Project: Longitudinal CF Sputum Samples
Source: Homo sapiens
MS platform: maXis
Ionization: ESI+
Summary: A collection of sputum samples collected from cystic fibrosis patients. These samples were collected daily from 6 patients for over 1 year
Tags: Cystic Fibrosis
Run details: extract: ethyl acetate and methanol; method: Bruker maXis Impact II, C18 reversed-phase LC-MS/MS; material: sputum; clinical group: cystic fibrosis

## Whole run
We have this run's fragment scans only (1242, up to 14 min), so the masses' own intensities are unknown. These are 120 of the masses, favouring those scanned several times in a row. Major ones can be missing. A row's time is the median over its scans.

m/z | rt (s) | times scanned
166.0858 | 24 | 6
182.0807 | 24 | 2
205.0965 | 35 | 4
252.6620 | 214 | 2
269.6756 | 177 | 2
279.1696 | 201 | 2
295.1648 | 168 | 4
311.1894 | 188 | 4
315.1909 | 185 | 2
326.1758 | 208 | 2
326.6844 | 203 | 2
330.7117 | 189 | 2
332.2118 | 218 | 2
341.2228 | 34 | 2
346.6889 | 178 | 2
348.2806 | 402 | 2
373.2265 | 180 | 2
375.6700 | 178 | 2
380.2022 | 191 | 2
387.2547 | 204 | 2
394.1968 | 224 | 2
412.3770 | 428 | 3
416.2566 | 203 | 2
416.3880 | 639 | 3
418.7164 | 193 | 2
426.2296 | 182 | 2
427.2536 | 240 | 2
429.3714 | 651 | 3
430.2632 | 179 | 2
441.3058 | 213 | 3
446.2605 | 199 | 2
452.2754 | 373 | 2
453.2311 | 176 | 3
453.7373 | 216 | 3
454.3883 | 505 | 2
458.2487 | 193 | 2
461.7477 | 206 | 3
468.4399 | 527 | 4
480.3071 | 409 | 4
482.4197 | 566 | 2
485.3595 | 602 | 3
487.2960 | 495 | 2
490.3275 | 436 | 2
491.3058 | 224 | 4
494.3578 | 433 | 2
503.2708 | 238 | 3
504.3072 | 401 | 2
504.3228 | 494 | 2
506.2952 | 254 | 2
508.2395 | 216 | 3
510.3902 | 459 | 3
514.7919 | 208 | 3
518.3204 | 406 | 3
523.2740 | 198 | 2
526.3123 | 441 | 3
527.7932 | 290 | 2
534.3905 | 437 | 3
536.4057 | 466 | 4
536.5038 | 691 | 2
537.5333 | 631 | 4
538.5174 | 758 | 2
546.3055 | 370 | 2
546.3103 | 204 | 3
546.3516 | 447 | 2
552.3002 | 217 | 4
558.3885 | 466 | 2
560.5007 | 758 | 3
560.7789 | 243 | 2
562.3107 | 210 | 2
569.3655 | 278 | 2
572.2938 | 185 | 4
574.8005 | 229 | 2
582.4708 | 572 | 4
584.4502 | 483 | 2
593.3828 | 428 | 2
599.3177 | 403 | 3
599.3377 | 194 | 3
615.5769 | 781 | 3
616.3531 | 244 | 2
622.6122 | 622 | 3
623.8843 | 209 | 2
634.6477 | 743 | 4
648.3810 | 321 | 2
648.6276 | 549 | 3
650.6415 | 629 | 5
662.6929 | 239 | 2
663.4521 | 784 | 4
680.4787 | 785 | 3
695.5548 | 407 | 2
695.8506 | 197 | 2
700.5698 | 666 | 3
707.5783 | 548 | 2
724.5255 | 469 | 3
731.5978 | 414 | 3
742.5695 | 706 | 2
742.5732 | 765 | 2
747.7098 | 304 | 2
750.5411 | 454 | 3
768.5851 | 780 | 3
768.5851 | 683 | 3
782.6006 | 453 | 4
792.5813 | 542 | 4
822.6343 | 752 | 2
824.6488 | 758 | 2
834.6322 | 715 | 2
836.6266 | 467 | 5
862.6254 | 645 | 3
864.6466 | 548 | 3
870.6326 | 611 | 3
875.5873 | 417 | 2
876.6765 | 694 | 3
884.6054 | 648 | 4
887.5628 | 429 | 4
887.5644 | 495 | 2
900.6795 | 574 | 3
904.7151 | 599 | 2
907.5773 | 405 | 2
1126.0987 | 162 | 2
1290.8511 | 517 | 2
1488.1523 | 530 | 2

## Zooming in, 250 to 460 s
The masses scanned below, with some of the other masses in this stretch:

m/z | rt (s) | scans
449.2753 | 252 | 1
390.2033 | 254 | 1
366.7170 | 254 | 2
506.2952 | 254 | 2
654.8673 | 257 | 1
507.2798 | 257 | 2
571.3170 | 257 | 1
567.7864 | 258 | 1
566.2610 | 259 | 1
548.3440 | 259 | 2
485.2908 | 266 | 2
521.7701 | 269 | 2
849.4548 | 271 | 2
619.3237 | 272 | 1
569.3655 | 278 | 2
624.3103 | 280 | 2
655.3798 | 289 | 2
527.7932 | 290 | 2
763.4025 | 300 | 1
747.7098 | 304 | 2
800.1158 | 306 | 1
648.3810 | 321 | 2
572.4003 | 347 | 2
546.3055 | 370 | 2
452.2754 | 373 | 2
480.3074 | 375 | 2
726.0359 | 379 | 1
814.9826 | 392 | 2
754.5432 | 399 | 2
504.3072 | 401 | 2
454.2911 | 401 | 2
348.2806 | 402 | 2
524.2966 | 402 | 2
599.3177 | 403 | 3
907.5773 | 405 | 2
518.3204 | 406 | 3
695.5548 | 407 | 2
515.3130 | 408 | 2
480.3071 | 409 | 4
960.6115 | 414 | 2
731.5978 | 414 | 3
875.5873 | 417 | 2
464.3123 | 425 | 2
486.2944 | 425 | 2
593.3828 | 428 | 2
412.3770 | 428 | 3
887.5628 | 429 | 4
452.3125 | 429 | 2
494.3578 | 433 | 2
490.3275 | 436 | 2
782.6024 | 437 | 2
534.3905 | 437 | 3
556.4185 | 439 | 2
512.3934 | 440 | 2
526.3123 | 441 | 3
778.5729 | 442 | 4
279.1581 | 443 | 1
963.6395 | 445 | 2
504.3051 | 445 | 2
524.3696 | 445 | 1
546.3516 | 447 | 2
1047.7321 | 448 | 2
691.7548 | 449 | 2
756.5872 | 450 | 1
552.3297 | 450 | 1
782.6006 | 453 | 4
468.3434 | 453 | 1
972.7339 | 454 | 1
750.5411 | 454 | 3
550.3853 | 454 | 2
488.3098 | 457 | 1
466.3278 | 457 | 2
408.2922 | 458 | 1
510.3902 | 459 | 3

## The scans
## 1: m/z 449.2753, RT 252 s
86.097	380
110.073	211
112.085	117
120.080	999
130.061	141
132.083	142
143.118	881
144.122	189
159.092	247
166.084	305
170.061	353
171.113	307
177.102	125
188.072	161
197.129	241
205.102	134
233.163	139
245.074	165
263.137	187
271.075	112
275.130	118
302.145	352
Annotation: Ion formula probably C23H37N4O5+. Confidence 0.53.
Peak assignments:
- 86.097 C5H12N+
- 120.080 C8H10N+
- 130.061 C4H8N3O2+
- 143.118 C7H15N2O+
- 166.084 C7H10N4O+•
- 171.113 C8H15N2O2+
- 177.102 C10H13N2O+

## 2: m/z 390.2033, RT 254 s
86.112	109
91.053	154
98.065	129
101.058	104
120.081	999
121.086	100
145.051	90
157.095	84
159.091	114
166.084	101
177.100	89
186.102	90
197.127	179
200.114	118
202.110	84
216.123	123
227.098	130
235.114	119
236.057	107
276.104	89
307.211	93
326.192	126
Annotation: By mass alone: 159.091 C10H11N2+, 120.081 C8H10N+, 91.053 C7H7+. Possible markers: 120.081 (phenylalanine immonium), 91.053 (benzyl or tropylium).

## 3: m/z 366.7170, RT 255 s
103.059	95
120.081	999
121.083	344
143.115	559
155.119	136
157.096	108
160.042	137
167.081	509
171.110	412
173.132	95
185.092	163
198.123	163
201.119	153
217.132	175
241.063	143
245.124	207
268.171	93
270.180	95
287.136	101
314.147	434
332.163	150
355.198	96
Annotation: By mass alone: 120.081 C8H10N+. Possible markers: 120.081 (phenylalanine immonium).

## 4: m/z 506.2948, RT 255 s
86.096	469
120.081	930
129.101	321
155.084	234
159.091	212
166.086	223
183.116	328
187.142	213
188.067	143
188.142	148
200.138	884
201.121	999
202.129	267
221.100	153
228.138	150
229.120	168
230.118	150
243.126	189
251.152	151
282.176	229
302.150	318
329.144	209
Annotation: Ion formula probably C25H40N5O6+. A better scan would help confirm this. Confidence 0.64.
Peak assignments:
- 86.096 C5H12N+
- 120.081 C8H10N+
- 129.101 C6H13N2O+
- 155.084 C12H11+
- 159.091 C10H11N2+
- 166.086 C9H12NO2+
- 183.116 C14H15+
- 188.067 C6H10N3O4+
- 188.142 C13H18N+
- 200.138 C9H18N3O2+
- 202.129 C7H16N5O2+
- 228.138 C15H18NO+
- 229.120 C13H15N3O+•
- 230.118 C14H16NO2+
- 251.152 C14H21NO3+•
- 282.176 C9H24N5O5+
- 302.150 C16H20N3O3+
- 329.144 C13H21N4O6+ loss of C12H19N

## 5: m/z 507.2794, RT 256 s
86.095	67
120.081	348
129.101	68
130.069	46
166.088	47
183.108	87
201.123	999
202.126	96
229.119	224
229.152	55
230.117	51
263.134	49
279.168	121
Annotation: [M+H]+ of C25H38N4O7; a weak lead is CC(C)CC(NC(=O)C(NC(=O)C(N)CCC(=O)O)C(C)C)C(=O)NC(Cc1ccccc1)C(=O)O or something close to it. Confidence 0.52. Class: Polypeptides.
Peak assignments:
- 86.095 C5H12N+
- 120.081 C8H10N+
- 183.108 C4H15N4O4+
- 201.123 C9H17N2O3+
- 229.119 C10H17N2O4+
- 230.117 C14H16NO2+
- 263.134 C9H19N4O5+

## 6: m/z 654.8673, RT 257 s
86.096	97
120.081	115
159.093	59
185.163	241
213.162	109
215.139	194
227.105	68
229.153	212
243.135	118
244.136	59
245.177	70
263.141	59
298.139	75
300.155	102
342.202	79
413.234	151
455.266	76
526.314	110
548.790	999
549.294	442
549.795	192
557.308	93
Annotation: By mass alone: 120.081 C8H10N+, 86.096 C5H12N+.

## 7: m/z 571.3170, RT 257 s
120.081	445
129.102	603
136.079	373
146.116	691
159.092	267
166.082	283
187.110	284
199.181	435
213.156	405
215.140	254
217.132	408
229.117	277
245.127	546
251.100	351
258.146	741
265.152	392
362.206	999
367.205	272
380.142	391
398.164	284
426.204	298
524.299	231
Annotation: By mass alone: 129.102 C6H13N2O+, 120.081 C8H10N+. Possible markers: 120.081 (phenylalanine immonium).

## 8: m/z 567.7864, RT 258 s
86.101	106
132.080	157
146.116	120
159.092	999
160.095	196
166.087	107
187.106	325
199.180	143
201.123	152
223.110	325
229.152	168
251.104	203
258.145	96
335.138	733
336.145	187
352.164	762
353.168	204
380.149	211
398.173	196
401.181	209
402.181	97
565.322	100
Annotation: By mass alone: 159.092 C10H11N2+, 132.080 C9H10N+. Possible markers: 159.092 (tryptophan immonium).

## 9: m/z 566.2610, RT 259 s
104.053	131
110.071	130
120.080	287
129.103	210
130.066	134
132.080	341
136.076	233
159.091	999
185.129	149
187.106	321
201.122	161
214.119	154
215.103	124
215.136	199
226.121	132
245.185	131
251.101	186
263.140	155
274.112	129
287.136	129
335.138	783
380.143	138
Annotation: Ion formula probably C29H36N5O7+. A better scan would help confirm this. Confidence 0.73.
Peak assignments:
- 110.071 C5H8N3+
- 120.080 C8H10N+
- 132.080 C9H10N+
- 136.076 C8H10NO+
- 159.091 C10H11N2+
- 226.121 C13H14N4+•
- 245.185 C12H25N2O3+
- 263.140 C17H17N3+•
- 335.138 C20H19N2O3+
- 380.143 C17H22N3O7+ loss of C12H14N2

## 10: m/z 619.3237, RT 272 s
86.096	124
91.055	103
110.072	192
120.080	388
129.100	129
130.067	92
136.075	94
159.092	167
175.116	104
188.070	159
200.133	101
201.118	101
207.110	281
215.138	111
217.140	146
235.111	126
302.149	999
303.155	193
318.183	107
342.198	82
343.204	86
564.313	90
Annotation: By mass alone: 120.080 C8H10N+, 91.055 C7H7+, 86.096 C5H12N+. Possible markers: 120.080 (phenylalanine immonium).

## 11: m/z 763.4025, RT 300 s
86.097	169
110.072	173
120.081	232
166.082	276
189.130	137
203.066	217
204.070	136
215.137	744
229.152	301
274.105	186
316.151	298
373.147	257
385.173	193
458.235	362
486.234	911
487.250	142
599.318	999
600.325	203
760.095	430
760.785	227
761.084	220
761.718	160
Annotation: By mass alone: 120.081 C8H10N+, 86.097 C5H12N+. Possible markers: 120.081 (phenylalanine immonium), 86.097 (leucine or isoleucine immonium).

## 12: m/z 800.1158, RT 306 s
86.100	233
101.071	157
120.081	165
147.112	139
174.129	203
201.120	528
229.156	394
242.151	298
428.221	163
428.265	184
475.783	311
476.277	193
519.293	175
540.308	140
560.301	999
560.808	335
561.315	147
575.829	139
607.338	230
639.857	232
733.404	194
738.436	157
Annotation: By mass alone: 147.112 C6H15N2O2+, 120.081 C8H10N+, 101.071 C4H9N2O+. Possible markers: 120.081 (phenylalanine immonium).

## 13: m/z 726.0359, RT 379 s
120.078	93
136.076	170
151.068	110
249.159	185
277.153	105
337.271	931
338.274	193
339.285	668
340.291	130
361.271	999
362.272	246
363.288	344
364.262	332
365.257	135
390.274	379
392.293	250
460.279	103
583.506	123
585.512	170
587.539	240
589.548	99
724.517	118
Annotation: By mass alone: 136.076 C8H10NO+. Possible markers: 136.076 (tyrosine immonium).

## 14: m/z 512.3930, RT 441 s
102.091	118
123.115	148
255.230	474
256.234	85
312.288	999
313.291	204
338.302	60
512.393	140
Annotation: Ion C29H54NO6+, likely [M+H]+ of C29H53NO6; structure open. Confidence 0.75.
Peak assignments:
- 102.091 C5H12NO+
- 123.115 C9H15+
- 255.230 C16H31O2+
- 312.288 C19H38NO2+
- 512.393 C29H54NO6+ (precursor)
Candidates for C29H53NO6 [M+H]+, with the chance of each:
- CCCCCCCCCCCCCC(=O)OCCN1C(C)(C)CC(OC(=O)CCC(=O)O)CC1(C)C (in silico) 17%
- something else 83%

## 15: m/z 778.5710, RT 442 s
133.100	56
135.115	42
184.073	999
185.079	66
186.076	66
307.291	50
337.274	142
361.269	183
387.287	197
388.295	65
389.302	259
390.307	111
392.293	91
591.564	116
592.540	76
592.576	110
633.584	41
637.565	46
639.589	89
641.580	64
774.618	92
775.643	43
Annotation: Ion formula probably C45H81NO7P+. Confidence 0.80. Class: Glycerophospholipids.
Peak assignments:
- 133.100 C10H13+
- 184.073 C5H15NO4P+
- 337.274 C21H37O3+
- 387.287 C25H39O3+
- 388.295 C21H43NO3P+
- 389.302 C25H41O3+
- 392.293 C27H38NO+
- 592.540 C34H75NO4P+ loss of C11H6O3
- 637.565 C40H78O3P+ loss of C5H3NO4

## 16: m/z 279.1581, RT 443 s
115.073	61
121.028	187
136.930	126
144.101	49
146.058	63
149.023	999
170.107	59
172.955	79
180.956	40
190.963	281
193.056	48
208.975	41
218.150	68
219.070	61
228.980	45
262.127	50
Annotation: Ion C16H23O4+, likely [M+H]+ of C16H22O4; structure open. Confidence 0.86. Class: Benzene and substituted derivatives.
Peak assignments:
- 121.028 C7H5O2+ loss of C9H18O2
- 149.023 C8H5O3+ loss of C8H18O
Candidates for C16H22O4 [M+H]+, with the chance of each:
- Dibutyl phthalate, CCCCOC(=O)c1ccccc1C(=O)OCCCC 33%
- Diisobutyl phthalate, CC(C)COC(=O)c1ccccc1C(=O)OCC(C)C 6%
- 2-Methyl butyl propyl phthalate, CCCOC(=O)c1ccccc1C(=O)OCC(C)CC 4%
- something else 57%

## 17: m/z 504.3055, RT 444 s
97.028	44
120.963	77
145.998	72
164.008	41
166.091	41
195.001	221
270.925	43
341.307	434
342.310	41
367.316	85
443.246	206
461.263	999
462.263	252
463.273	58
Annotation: The ion is C23H48NNaO7P+. A better scan would help confirm this.

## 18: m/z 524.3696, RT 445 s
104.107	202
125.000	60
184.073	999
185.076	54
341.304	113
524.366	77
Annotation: LPC 18:0, C26H54NO7P, [M+H]+; lysophosphatidylcholine by its class-specific fragments.
Peak assignments:
- 104.107 C5H14NO+
- 125.000 C2H6O4P+
- 184.073 C5H15NO4P+
- 341.304 C21H41O3+ loss of C5H14NO4P
- 524.366 C26H55NO7P+ (precursor)

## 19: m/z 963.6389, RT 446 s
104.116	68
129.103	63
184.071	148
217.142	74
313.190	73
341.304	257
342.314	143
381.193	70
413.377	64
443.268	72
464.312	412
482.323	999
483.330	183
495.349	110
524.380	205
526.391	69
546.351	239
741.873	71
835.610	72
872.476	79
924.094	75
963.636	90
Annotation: Ion formula probably C46H97N2O14P2+. A better scan would help confirm this. Confidence 0.72.
Peak assignments:
- 217.142 C11H21O4+
- 341.304 C21H41O3+
- 342.314 C24H40N+
- 381.193 C19H30N2O4P+
- 413.377 C29H49O+
- 464.312 C23H47NO6P+
- 963.636 C46H97N2O14P2+ (precursor)

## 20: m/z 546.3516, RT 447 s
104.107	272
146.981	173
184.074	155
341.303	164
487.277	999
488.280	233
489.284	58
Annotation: Appears at about the same time as scan 18, and together they fit one molecule, C26H54NO7P, as [M+H]+ there and [M+Na]+ here. A weak lead: LPC 18:0, C26H54NO7P, [M+Na]+. Confidence 0.53.
Peak assignments:
- 104.107 C5H14NO+
- 146.981 C2H5NaO4P+
- 341.303 C21H41O3+
- 487.277 C23H45NaO7P+ loss of C3H9N

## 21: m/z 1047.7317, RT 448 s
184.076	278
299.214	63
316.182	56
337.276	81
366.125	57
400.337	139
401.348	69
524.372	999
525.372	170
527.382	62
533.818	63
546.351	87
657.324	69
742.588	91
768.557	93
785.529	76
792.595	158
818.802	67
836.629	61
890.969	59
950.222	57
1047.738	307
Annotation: Appears at about the same time as scan 18, and the two masses fit one molecule, C26H54NO7P, as [M+H]+ there and [2M+H]+ here. That would make the ion C52H109N2O14P2+.

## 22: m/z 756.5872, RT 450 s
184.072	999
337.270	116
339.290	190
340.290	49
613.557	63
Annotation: Ion formula probably C43H83NO7P+. This spectrum alone may not be enough to confirm it. Confidence 0.61.
Peak assignments:
- 184.072 C5H15NO4P+
- 339.290 C24H37N+•

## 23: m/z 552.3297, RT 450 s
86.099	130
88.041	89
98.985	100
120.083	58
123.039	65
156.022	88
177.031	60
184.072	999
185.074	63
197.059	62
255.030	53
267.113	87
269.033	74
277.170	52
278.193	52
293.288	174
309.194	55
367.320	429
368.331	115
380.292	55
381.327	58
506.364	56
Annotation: Ion C26H51NO9P+, likely [M+H]+ of C26H50NO9P; structure open. A better scan would help confirm this. Confidence 0.73.
Peak assignments:
- 177.031 C6H10O4P+
- 184.072 C5H15NO4P+
- 197.059 C13H9O2+
- 267.113 C14H20O3P+
- 367.320 C23H43O3+ loss of C3H8NO6P
- 380.292 C19H43NO4P+ loss of C7H8O5
Candidates for C26H50NO9P [M+H]+, with the chance of each:
- CCCCCCCCC=CCCCCCCCC(=O)OCC(COCC)OP(=O)(O)OCC(N)C(=O)O 15%
- something else 85%

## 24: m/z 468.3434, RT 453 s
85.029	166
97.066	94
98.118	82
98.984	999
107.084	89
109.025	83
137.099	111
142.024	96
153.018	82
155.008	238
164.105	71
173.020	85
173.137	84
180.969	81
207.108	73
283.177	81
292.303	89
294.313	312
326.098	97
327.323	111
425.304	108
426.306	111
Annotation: Ion formula probably C23H51NO6P+. Confidence 0.80.
Peak assignments:
- 85.029 C4H5O2+
- 98.984 H4O4P+
- 173.020 C3H10O6P+

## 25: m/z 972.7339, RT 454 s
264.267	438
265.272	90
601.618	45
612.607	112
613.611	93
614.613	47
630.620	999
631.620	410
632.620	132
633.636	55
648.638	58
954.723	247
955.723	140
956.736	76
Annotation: The ion is C54H102NO13+. A better scan would help confirm this.

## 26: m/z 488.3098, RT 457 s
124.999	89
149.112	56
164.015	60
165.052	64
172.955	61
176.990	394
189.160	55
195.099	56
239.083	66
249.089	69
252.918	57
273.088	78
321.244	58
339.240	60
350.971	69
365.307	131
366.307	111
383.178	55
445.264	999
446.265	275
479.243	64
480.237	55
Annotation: The ion is C23H48NNaO6P+. Much of the strong signal is not assigned to this ion.

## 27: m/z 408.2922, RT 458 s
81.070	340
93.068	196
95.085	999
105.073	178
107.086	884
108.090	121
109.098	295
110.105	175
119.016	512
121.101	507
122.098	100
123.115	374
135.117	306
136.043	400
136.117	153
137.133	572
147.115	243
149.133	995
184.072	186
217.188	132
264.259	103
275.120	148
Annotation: By mass alone: 137.133 C10H17+, 135.117 C10H15+, 121.101 C9H13+, 95.085 C7H11+.

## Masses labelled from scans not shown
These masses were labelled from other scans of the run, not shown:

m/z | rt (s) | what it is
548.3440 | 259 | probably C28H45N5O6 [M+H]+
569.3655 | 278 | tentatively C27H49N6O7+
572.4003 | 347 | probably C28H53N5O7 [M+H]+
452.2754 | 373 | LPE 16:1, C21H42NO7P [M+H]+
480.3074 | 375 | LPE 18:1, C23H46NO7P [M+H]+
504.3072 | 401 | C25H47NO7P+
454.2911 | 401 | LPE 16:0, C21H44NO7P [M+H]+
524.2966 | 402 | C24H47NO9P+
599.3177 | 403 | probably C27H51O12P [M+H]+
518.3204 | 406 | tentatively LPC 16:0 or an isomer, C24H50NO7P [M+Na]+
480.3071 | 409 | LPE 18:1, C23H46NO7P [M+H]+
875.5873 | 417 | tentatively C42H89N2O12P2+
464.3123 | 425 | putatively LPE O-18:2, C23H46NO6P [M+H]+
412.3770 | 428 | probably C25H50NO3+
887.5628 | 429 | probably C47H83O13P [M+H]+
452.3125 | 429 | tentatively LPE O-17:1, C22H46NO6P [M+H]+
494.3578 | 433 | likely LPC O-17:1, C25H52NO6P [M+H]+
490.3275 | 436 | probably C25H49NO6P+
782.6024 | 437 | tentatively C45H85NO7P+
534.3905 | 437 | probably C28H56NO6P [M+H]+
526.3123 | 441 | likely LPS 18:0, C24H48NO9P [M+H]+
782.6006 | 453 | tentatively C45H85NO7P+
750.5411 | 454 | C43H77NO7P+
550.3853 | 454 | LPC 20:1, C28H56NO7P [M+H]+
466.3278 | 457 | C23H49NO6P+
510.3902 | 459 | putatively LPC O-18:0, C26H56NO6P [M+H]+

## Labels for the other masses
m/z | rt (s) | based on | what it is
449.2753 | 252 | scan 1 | tentatively C23H37N4O5+
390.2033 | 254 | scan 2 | unknown
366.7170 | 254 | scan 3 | unknown
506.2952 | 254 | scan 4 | tentatively C25H40N5O6+
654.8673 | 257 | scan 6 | unknown
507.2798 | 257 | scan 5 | tentatively CC(C)CC(NC(=O)C(NC(=O)C(N)CCC(=O)O)C(C)C)C(=O)NC(Cc1ccccc1)C(=O)O or an isomer, C25H38N4O7 [M+H]+
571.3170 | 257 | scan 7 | unknown
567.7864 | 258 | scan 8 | unknown
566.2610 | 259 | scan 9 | tentatively C29H36N5O7+
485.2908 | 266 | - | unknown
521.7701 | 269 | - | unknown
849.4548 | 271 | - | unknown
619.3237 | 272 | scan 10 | unknown
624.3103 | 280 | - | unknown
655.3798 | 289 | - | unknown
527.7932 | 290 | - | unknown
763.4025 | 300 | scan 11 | unknown
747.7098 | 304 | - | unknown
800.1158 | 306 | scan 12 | unknown
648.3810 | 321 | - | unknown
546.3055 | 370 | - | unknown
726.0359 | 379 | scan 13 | unknown
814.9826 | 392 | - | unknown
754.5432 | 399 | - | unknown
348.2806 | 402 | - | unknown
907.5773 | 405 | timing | probably [2M+H]+ of the molecule that gives 454.2911 (LPE 16:0)
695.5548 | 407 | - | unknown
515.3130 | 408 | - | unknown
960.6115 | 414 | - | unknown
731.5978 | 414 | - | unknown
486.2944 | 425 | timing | probably [M+Na]+ of the molecule that gives 464.3123 (putatively LPE O-18:2)
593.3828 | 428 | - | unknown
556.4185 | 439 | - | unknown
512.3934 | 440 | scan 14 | probably C29H53NO6 [M+H]+
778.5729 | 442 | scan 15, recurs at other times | tentatively C45H81NO7P+ (perhaps background, or a peak's tail)
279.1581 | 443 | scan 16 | probably C16H22O4 [M+H]+
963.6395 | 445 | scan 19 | tentatively C46H97N2O14P2+
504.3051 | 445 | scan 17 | probably C23H48NNaO7P+
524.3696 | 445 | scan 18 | LPC 18:0, C26H54NO7P [M+H]+
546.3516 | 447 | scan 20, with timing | probably [M+Na]+ of the molecule that gives 524.3696 (LPC 18:0)
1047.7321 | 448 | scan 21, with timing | probably [2M+H]+ of the molecule that gives 524.3696 (LPC 18:0)
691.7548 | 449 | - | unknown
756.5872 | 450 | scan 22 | tentatively C43H83NO7P+
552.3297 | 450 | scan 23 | probably C26H50NO9P [M+H]+
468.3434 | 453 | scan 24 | tentatively C23H51NO6P+
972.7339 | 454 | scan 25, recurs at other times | probably C54H102NO13+ (perhaps background, or a peak's tail)
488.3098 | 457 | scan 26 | probably C23H48NNaO6P+ (the spectrum may be mixed)
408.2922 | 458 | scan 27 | unknown

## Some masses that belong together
- At 401 s, 2 masses probably come from one molecule, LPE 16:0 (C21H44NO7P): 454.2911 [M+H]+ and 907.5773 [2M+H]+.
- At 425 s, 2 masses probably come from one molecule, putatively LPE O-18:2 (C23H46NO6P): 464.3123 [M+H]+ and 486.2944 [M+Na]+.
- At 445 s, 3 masses probably come from one molecule, LPC 18:0 (C26H54NO7P): 524.3696 [M+H]+, 546.3516 [M+Na]+ and 1047.7321 [2M+H]+.